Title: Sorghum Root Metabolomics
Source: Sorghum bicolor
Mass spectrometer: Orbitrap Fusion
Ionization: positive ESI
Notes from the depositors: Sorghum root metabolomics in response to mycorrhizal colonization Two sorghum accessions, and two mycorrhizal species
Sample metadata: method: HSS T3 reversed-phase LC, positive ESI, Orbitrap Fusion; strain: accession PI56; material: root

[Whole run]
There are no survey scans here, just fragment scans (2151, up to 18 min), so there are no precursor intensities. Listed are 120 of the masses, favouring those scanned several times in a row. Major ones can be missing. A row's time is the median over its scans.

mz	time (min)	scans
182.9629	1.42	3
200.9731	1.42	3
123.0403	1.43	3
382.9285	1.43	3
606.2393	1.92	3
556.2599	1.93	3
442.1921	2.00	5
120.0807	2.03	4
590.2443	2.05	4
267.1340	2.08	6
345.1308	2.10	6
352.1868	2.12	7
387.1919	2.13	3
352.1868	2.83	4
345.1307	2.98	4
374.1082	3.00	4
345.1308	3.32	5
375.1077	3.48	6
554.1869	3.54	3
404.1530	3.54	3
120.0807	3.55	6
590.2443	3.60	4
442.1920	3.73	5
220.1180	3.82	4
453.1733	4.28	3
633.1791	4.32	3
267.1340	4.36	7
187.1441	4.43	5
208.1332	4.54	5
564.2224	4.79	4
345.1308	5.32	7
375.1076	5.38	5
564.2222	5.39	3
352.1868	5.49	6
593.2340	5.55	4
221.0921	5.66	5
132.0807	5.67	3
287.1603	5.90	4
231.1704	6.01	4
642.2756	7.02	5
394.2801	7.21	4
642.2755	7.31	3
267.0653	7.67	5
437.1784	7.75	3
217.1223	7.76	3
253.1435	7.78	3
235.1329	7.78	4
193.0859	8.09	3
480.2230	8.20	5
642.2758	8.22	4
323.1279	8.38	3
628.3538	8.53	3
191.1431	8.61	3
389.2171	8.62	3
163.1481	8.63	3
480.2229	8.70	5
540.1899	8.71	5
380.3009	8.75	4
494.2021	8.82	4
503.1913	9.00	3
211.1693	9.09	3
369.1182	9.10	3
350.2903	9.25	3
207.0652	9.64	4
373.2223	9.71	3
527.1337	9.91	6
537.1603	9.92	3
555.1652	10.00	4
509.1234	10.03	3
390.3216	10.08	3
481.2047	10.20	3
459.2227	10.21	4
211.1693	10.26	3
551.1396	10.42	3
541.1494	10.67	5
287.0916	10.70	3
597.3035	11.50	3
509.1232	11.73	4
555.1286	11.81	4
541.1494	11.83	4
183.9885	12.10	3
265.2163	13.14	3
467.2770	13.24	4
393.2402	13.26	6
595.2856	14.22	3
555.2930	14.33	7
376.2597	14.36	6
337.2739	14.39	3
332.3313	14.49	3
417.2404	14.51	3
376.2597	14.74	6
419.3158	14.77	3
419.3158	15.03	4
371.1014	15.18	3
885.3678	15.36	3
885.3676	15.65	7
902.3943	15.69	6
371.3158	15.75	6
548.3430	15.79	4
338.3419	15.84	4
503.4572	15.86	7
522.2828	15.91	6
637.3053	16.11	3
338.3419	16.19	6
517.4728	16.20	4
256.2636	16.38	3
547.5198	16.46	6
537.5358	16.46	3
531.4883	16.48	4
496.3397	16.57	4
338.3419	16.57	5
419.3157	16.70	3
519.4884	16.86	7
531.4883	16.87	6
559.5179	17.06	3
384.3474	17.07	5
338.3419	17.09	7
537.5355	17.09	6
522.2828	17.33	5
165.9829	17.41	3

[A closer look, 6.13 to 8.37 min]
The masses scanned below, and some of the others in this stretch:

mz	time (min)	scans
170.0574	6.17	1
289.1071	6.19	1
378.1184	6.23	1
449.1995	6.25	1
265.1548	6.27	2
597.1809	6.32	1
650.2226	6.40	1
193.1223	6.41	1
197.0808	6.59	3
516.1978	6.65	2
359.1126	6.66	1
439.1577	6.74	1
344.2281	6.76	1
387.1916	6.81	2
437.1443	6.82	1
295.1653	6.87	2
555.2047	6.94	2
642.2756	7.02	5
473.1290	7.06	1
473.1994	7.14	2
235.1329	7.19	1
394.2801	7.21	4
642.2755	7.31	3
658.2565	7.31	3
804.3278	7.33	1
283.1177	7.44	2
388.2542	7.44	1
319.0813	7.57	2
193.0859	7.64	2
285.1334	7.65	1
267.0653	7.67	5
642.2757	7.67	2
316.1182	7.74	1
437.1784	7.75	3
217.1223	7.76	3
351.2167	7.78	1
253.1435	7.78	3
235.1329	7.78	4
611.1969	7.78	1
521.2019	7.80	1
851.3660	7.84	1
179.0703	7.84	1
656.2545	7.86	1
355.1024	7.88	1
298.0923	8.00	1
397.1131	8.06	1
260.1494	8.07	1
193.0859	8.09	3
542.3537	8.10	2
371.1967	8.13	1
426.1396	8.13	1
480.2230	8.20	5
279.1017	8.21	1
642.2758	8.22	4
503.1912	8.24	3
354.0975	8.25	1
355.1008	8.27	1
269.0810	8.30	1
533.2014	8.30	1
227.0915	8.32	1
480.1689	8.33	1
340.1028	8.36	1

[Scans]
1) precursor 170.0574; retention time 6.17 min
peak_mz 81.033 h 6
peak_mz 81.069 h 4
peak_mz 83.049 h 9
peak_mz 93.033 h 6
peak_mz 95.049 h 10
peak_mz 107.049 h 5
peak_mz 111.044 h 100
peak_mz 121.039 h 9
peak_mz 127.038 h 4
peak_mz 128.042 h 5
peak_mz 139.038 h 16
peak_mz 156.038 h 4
Formula candidates: C4H13NO4P+ 0.08. Low-mass fragments fit 139.038 C7H7O3+, 111.044 C6H7O2+, 107.049 C7H7O+, 95.049 C6H7O+, 93.033 C6H5O+, 81.033 C5H5O+.

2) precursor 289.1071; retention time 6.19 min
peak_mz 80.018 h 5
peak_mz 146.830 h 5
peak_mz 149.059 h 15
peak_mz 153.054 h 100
[M+H]+ of C16H16O5; a weak lead is Loureirin D, COc1cc(O)cc(O)c1CCC(=O)c1ccc(O)cc1 or something close to it. Estimated probability 0.53.
Chance of each structure for C16H16O5 [M+H]+:
Loureirin D, COc1cc(O)cc(O)c1CCC(=O)c1ccc(O)cc1 0.25
COc1cc(O)c(O)cc1CCC(=O)c1ccc(O)cc1 0.06
COc1cc(O)c(CCC(=O)c2ccc(O)cc2)c(O)c1 0.04
not listed 0.65
Peaks:
149.059: C9H9O2+
153.054: C8H9O3+

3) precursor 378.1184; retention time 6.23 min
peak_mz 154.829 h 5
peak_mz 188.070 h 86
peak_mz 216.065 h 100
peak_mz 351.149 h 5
Ion formula C18H20NO8+; adduct and structure open. Estimated probability 1.00.
Peaks:
188.070: C11H10NO2+
216.065: C12H10NO3+

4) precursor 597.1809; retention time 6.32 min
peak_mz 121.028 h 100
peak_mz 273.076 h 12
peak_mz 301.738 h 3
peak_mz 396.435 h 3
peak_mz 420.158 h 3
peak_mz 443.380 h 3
Best ion formula, uncertain: C27H33O15+. This scan alone may not settle the call. Estimated probability 0.84.
Peaks:
121.028: C7H5O2+

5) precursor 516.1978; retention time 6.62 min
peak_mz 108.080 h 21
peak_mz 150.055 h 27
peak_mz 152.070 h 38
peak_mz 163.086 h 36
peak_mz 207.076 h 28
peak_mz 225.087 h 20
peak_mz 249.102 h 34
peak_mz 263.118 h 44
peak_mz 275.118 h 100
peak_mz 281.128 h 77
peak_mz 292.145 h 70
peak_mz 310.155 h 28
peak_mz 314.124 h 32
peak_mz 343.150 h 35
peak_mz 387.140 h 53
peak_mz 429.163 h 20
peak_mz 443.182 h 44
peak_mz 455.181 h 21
Ion C25H30N3O9+, likely [M+H]+ of C25H29N3O9; structure open. Estimated probability 0.87.
Chance of each structure for C25H29N3O9 [M+H]+:
Cc1ncc(COC2OC(CO)C(O)C(O)C2O)c(C2NC(C(=O)O)Cc3c2[nH]c2ccccc32)c1O (in silico) 0.21
not listed 0.79
Peaks:
108.080: C7H10N+
150.055: C8H8NO2+
152.070: C8H10NO2+
163.086: C9H11N2O+
207.076: C10H11N2O3+
225.087: C10H13N2O4+
249.102: C16H13N2O+
263.118: C17H15N2O+
275.118: C18H15N2O+
281.128: C17H17N2O2+
292.145: C20H20O2+•
310.155: C20H22O3+•
387.140: C19H21N3O6+•
429.163: C22H25N2O7+

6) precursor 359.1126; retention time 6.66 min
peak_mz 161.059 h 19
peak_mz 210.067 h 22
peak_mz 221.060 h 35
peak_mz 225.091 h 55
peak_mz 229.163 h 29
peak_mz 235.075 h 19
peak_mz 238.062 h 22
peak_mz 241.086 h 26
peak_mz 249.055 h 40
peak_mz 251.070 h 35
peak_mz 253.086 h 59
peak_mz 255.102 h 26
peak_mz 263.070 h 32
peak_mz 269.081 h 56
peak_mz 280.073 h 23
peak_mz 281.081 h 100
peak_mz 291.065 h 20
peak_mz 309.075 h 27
Ion C19H19O7+, likely [M+H]+ of C19H18O7; structure open. Estimated probability 0.97.
Peaks:
161.059: C10H9O2+
210.067: C14H10O2+•
221.060: C15H9O2+
225.091: C15H13O2+
235.075: C16H11O2+
238.062: C15H10O3+•
249.055: C16H9O3+
253.086: C16H13O3+
263.070: C17H11O3+
269.081: C16H13O4+
280.073: C17H12O4+•
309.075: C18H13O5+

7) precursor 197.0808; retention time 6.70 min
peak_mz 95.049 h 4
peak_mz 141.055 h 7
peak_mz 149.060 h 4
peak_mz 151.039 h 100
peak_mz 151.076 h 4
Tentatively beta-Hydroxypropiovanillone, COc1cc(C(=O)CCO)ccc1O (C10H12O4, [M+H]+). Estimated probability 0.55. Class: Organooxygen compounds.
Chance of each structure for C10H12O4 [M+H]+:
beta-Hydroxypropiovanillone, COc1cc(C(=O)CCO)ccc1O 0.55
3-hydroxy-1-(3-hydroxy-4-methoxyphenyl)propan-1-one, COc1ccc(C(=O)CCO)cc1O 0.03
not listed 0.42
Peaks:
141.055: C7H9O3+
151.039: C8H7O3+

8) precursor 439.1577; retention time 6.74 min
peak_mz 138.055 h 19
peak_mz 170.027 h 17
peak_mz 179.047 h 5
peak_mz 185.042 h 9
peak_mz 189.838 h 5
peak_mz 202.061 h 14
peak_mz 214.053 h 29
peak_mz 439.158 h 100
Best ion formula, uncertain: C19H28NaO10+. This scan alone may not settle the call.

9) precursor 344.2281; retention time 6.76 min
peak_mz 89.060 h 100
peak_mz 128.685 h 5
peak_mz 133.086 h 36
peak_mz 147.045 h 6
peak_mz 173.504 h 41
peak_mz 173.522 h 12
Best structure, with high confidence: heptaethylene glycol, OCCOCCOCCOCCOCCOCCOCCO (C14H30O8, [M+NH4]+). Estimated probability 0.90. Class: Organooxygen compounds.
Chance of each structure for C14H30O8 [M+NH4]+:
heptaethylene glycol, OCCOCCOCCOCCOCCOCCOCCO 0.90
not listed 0.10
Peaks:
89.060: C4H9O2+
133.086: C6H13O3+

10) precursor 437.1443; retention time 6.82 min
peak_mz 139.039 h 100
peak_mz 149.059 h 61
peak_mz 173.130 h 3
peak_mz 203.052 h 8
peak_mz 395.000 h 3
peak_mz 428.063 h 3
Ion formula C21H25O10+; adduct and structure open. Estimated probability 0.99. Class: Flavonoids.
Chance of each structure for C21H24O10 [M+H]+:
epiafzelechin 3-o-beta-d-allopyranoside, OCC1OC(OC2Cc3c(O)cc(O)cc3OC2c2ccc(O)cc2)C(O)C(O)C1O 0.07
OCC1OC(Oc2cc(O)c3c(c2)OC(c2ccc(O)cc2)C(O)C3)C(O)C(O)C1O 0.04
not listed 0.89
Peaks:
139.039: C7H7O3+
149.059: C9H9O2+

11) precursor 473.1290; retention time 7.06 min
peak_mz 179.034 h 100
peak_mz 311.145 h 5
Ion C20H25O13+, likely [M+H]+ of C20H24O13; structure open. Estimated probability 0.99. Class: Coumarins and derivatives.
Chance of each structure for C20H24O13 [M+H]+:
O=c1ccc2cc(OC3OC(COC4OCC(O)(CO)C4O)C(O)C(O)C3O)c(O)cc2o1 0.07
O=c1ccc2cc(O)c(OC3OC(COC4OCC(O)(CO)C4O)C(O)C(O)C3O)cc2o1 0.03
not listed 0.90
Peaks:
179.034: C9H7O4+

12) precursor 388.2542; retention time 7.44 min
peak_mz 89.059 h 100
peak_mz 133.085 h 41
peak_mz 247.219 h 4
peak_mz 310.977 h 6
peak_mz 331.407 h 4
Best structure, with high confidence: Octaethylene glycol, OCCOCCOCCOCCOCCOCCOCCOCCO (C16H34O9, [M+NH4]+). Estimated probability 0.91.
Chance of each structure for C16H34O9 [M+NH4]+:
Octaethylene glycol, OCCOCCOCCOCCOCCOCCOCCOCCO 0.91
not listed 0.09
Peaks:
89.059: C4H9O2+
133.085: C6H13O3+

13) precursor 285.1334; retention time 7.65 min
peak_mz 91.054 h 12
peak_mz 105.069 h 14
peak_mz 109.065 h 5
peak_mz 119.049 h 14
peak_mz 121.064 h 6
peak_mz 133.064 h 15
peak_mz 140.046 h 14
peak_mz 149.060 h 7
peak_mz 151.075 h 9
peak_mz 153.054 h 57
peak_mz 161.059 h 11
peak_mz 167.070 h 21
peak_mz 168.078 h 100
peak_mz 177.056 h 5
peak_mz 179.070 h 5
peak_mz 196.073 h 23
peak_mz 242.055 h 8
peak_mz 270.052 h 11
Ion C14H21O6+, likely [M+H]+ of C14H20O6; structure open. Estimated probability 0.72.
Peaks:
91.054: C7H7+
105.069: C8H9+
109.065: C7H9O+
119.049: C8H7O+
121.064: C8H9O+
133.064: C9H9O+
140.046: C7H8O3+•
151.075: C9H11O2+
153.054: C8H9O3+
167.070: C9H11O3+
168.078: C9H12O3+•
179.070: C10H11O3+
196.073: C10H12O4+•

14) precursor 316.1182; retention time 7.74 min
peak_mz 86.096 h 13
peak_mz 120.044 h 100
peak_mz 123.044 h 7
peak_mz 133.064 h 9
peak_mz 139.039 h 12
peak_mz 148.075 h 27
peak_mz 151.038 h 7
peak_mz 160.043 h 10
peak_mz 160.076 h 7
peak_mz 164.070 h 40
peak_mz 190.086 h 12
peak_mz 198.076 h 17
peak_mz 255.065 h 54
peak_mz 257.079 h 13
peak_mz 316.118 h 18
Best ion formula, uncertain: C17H18NO5+. Estimated probability 0.82.
Peaks:
86.096: C5H12N+
120.044: C7H6NO+
123.044: C7H7O2+
133.064: C9H9O+
139.039: C7H7O3+
148.075: C9H10NO+
151.038: C8H7O3+
164.070: C9H10NO2+
190.086: C11H12NO2+
198.076: C9H12NO4+
255.065: C15H11O4+
257.079: C15H13O4+
316.118: C17H18NO5+ (precursor)

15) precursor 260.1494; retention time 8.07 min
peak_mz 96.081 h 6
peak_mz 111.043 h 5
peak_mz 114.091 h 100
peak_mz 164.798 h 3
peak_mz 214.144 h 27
Ion C12H22NO5+, likely [M+H]+ of C12H21NO5; structure open. Estimated probability 0.98.
Chance of each structure for C12H21NO5 [M+H]+:
6-(5-carboxypentylamino)-6-oxohexanoic acid, O=C(O)CCCCCNC(=O)CCCCC(=O)O 0.46
6-(6-aminohexanoyloxy)-6-oxohexanoic acid, NCCCCCC(=O)OC(=O)CCCCC(=O)O 0.07
not listed 0.47
Peaks:
96.081: C6H10N+
111.043: C6H7O2+
114.091: C6H12NO+
214.144: C11H20NO3+

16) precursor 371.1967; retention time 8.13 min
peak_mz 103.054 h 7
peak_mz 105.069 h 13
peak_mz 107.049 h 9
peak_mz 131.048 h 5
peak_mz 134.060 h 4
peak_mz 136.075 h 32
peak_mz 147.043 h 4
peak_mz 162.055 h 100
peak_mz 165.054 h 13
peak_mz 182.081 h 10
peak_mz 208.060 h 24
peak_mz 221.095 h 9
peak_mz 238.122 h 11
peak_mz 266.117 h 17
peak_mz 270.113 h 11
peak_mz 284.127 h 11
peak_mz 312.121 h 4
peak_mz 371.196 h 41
Ion formula C21H27N2O4+; adduct and structure open. Estimated probability 0.99.
Peaks:
103.054: C8H7+
105.069: C8H9+
107.049: C7H7O+
131.048: C9H7O+
136.075: C8H10NO+
162.055: C9H8NO2+
165.054: C9H9O3+
182.081: C9H12NO3+
208.060: C10H10NO4+
221.095: C16H13O+
238.122: C16H16NO+
266.117: C17H16NO2+
284.127: C17H18NO3+
312.121: C18H18NO4+
371.196: C21H27N2O4+ (precursor)

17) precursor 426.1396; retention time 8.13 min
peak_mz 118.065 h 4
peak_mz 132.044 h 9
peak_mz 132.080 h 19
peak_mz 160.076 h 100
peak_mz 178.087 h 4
Ion formula C19H24NO10+; adduct and structure open. Estimated probability 0.97.
Peaks:
118.065: C8H8N+
132.044: C8H6NO+
132.080: C9H10N+
160.076: C10H10NO+
178.087: C10H12NO2+

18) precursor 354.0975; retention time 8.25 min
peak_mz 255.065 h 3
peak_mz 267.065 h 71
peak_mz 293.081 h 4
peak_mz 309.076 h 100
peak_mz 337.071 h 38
Ion formula C19H16NO6+; adduct and structure open.

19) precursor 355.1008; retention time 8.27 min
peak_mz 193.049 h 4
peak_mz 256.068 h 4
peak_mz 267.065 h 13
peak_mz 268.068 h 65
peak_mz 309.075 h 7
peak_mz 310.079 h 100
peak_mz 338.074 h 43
Ion formula C19H16NO6+; adduct and structure open. What was isolated is the M+1 isotope of that ion.

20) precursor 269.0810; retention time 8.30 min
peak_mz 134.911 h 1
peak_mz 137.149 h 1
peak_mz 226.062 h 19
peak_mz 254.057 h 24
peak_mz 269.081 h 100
Ion C16H13O4+, likely [M+H]+ of C16H12O4; structure open. Estimated probability 0.90. Class: Flavonoids.
Chance of each structure for C16H12O4 [M+H]+:
4'-Hydroxy-3'-Methoxyflavone, COc1cc(-c2cc(=O)c3ccccc3o2)ccc1O 0.06
Trigraecum, COc1cc2c(=O)cc(-c3ccccc3)oc2cc1O 0.05
Tectochrysin, COc1cc(O)c2c(=O)cc(-c3ccccc3)oc2c1 0.03
not listed 0.86
Peaks:
226.062: C14H10O3+•
254.057: C15H10O4+•
269.081: C16H13O4+ (precursor)

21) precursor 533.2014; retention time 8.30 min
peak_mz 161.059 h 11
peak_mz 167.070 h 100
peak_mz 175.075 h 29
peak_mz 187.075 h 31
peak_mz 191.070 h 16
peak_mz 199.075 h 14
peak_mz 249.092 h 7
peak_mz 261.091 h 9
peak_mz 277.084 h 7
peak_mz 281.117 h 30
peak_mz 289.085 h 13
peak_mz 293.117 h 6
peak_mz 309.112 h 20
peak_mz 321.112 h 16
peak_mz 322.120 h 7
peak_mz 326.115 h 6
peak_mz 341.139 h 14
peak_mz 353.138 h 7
Ion formula C27H33O11+; adduct and structure open. Estimated probability 1.00.
Peaks:
161.059: C10H9O2+
167.070: C9H11O3+
175.075: C11H11O2+
187.075: C12H11O2+
191.070: C11H11O3+
199.075: C13H11O2+
261.091: C18H13O2+
277.084: C18H13O3+
281.117: C18H17O3+
289.085: C19H13O3+
293.117: C19H17O3+
309.112: C19H17O4+
321.112: C20H17O4+
353.138: C21H21O5+

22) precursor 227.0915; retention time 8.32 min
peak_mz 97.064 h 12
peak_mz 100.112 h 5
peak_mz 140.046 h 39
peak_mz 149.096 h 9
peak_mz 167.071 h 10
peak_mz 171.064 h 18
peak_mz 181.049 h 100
[M+H]+ of C11H14O5; a weak lead is COc1cc(C(=O)CCO)cc(OC)c1O or something close to it. Estimated probability 0.52. Class: Organooxygen compounds.
Chance of each structure for C11H14O5 [M+H]+:
COc1cc(C(=O)CCO)cc(OC)c1O 0.30
3-hydroxy-1-(3-hydroxy-4,5-dimethoxyphenyl)propan-1-one, COc1cc(C(=O)CCO)cc(O)c1OC 0.04
not listed 0.66
Peaks:
97.064: C6H9O+
140.046: C7H8O3+•
149.096: C10H13O+
167.071: C9H11O3+
171.064: C8H11O4+
181.049: C9H9O4+

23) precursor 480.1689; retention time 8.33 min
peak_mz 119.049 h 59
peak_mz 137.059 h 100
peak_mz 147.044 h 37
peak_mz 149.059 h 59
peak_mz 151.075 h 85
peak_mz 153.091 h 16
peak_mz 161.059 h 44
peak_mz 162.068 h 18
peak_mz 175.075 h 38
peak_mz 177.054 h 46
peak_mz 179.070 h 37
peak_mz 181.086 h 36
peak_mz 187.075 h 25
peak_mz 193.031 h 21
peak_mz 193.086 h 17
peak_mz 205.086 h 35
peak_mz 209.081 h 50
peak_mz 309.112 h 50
Best ion formula, uncertain: C23H30NO8S+. Estimated probability 0.79.
Peaks:
119.049: C8H7O+
137.059: C8H9O2+
147.044: C9H7O2+
149.059: C9H9O2+
151.075: C9H11O2+
153.091: C9H13O2+
161.059: C10H9O2+
162.068: C10H10O2+•
175.075: C11H11O2+
177.054: C10H9O3+
179.070: C10H11O3+
181.086: C10H13O3+
187.075: C12H11O2+
193.031: C10H9O2S+
193.086: C11H13O3+
205.086: C12H13O3+
209.081: C11H13O4+

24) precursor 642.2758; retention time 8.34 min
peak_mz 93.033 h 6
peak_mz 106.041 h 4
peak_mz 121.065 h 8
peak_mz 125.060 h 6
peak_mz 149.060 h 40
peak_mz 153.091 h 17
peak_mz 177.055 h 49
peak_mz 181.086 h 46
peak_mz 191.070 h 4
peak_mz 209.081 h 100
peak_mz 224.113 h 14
Ion C30H44NO14+, likely [M+NH4]+ of C30H40O14; structure open. Estimated probability 0.90.
Peaks:
93.033: C6H5O+
121.065: C8H9O+
125.060: C7H9O2+
149.060: C9H9O2+
153.091: C9H13O2+
177.055: C10H9O3+
181.086: C10H13O3+
209.081: C11H13O4+
224.113: C8H18NO6+

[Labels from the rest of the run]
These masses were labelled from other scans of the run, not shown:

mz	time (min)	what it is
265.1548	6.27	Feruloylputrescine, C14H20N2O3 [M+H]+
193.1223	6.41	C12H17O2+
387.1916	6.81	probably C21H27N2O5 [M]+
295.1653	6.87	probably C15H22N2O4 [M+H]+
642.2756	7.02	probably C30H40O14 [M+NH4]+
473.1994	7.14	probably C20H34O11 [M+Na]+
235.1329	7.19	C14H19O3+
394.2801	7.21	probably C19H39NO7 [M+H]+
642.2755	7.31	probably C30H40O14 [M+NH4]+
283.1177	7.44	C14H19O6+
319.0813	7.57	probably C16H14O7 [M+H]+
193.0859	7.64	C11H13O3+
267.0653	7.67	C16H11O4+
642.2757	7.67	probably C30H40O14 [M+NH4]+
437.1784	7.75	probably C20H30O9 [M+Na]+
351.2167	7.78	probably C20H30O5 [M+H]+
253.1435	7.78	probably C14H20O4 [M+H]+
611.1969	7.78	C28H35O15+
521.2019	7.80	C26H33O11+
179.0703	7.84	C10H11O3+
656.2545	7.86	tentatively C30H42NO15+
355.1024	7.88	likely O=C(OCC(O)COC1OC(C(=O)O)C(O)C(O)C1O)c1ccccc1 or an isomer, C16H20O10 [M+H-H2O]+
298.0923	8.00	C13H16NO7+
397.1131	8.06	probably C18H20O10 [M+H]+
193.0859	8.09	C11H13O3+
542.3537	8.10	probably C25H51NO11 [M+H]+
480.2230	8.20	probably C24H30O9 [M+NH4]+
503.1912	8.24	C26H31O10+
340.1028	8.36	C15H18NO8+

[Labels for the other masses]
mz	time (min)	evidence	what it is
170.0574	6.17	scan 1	not assigned
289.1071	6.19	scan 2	tentatively Loureirin D or an isomer, C16H16O5 [M+H]+
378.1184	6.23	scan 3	C18H20NO8+
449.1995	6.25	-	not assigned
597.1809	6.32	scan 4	tentatively C27H33O15+
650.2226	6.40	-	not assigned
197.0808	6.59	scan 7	tentatively beta-Hydroxypropiovanillone, C10H12O4 [M+H]+
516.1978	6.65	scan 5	probably C25H29N3O9 [M+H]+
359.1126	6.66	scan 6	probably C19H18O7 [M+H]+
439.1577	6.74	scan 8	tentatively C19H28NaO10+
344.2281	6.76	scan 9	heptaethylene glycol, C14H30O8 [M+NH4]+, usually a lab contaminant
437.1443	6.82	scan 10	C21H25O10+
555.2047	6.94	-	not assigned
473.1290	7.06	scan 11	probably C20H24O13 [M+H]+
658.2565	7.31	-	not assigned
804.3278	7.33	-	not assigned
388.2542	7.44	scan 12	Octaethylene glycol, C16H34O9 [M+NH4]+, usually a lab contaminant
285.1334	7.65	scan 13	probably C14H20O6 [M+H]+
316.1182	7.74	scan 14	tentatively C17H18NO5+
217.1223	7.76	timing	probably [M+H-2H2O]+ of the molecule that gives 253.1435 (C14H20O4)
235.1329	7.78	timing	probably [M+H-H2O]+ of the molecule that gives 253.1435 (C14H20O4)
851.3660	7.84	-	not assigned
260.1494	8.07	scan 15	probably C12H21NO5 [M+H]+
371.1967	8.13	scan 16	C21H27N2O4+
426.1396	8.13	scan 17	C19H24NO10+
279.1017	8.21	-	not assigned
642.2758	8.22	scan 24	probably C30H40O14 [M+NH4]+
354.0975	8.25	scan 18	probably C19H16NO6+
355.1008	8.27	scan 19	perhaps an isotope peak of C19H16NO6+
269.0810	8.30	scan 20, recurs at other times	probably C16H12O4 [M+H]+ (perhaps background, or a peak's tail)
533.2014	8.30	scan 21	C27H33O11+
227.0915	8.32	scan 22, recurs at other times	tentatively COc1cc(C(=O)CCO)cc(OC)c1O or an isomer, C11H14O5 [M+H]+ (perhaps background, or a peak's tail)
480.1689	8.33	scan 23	tentatively C23H30NO8S+

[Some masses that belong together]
- At 7.78 min, 3 masses probably come from one molecule, C14H20O4: 253.1435 [M+H]+, 235.1329 [M+H-H2O]+ and 217.1223 [M+H-2H2O]+.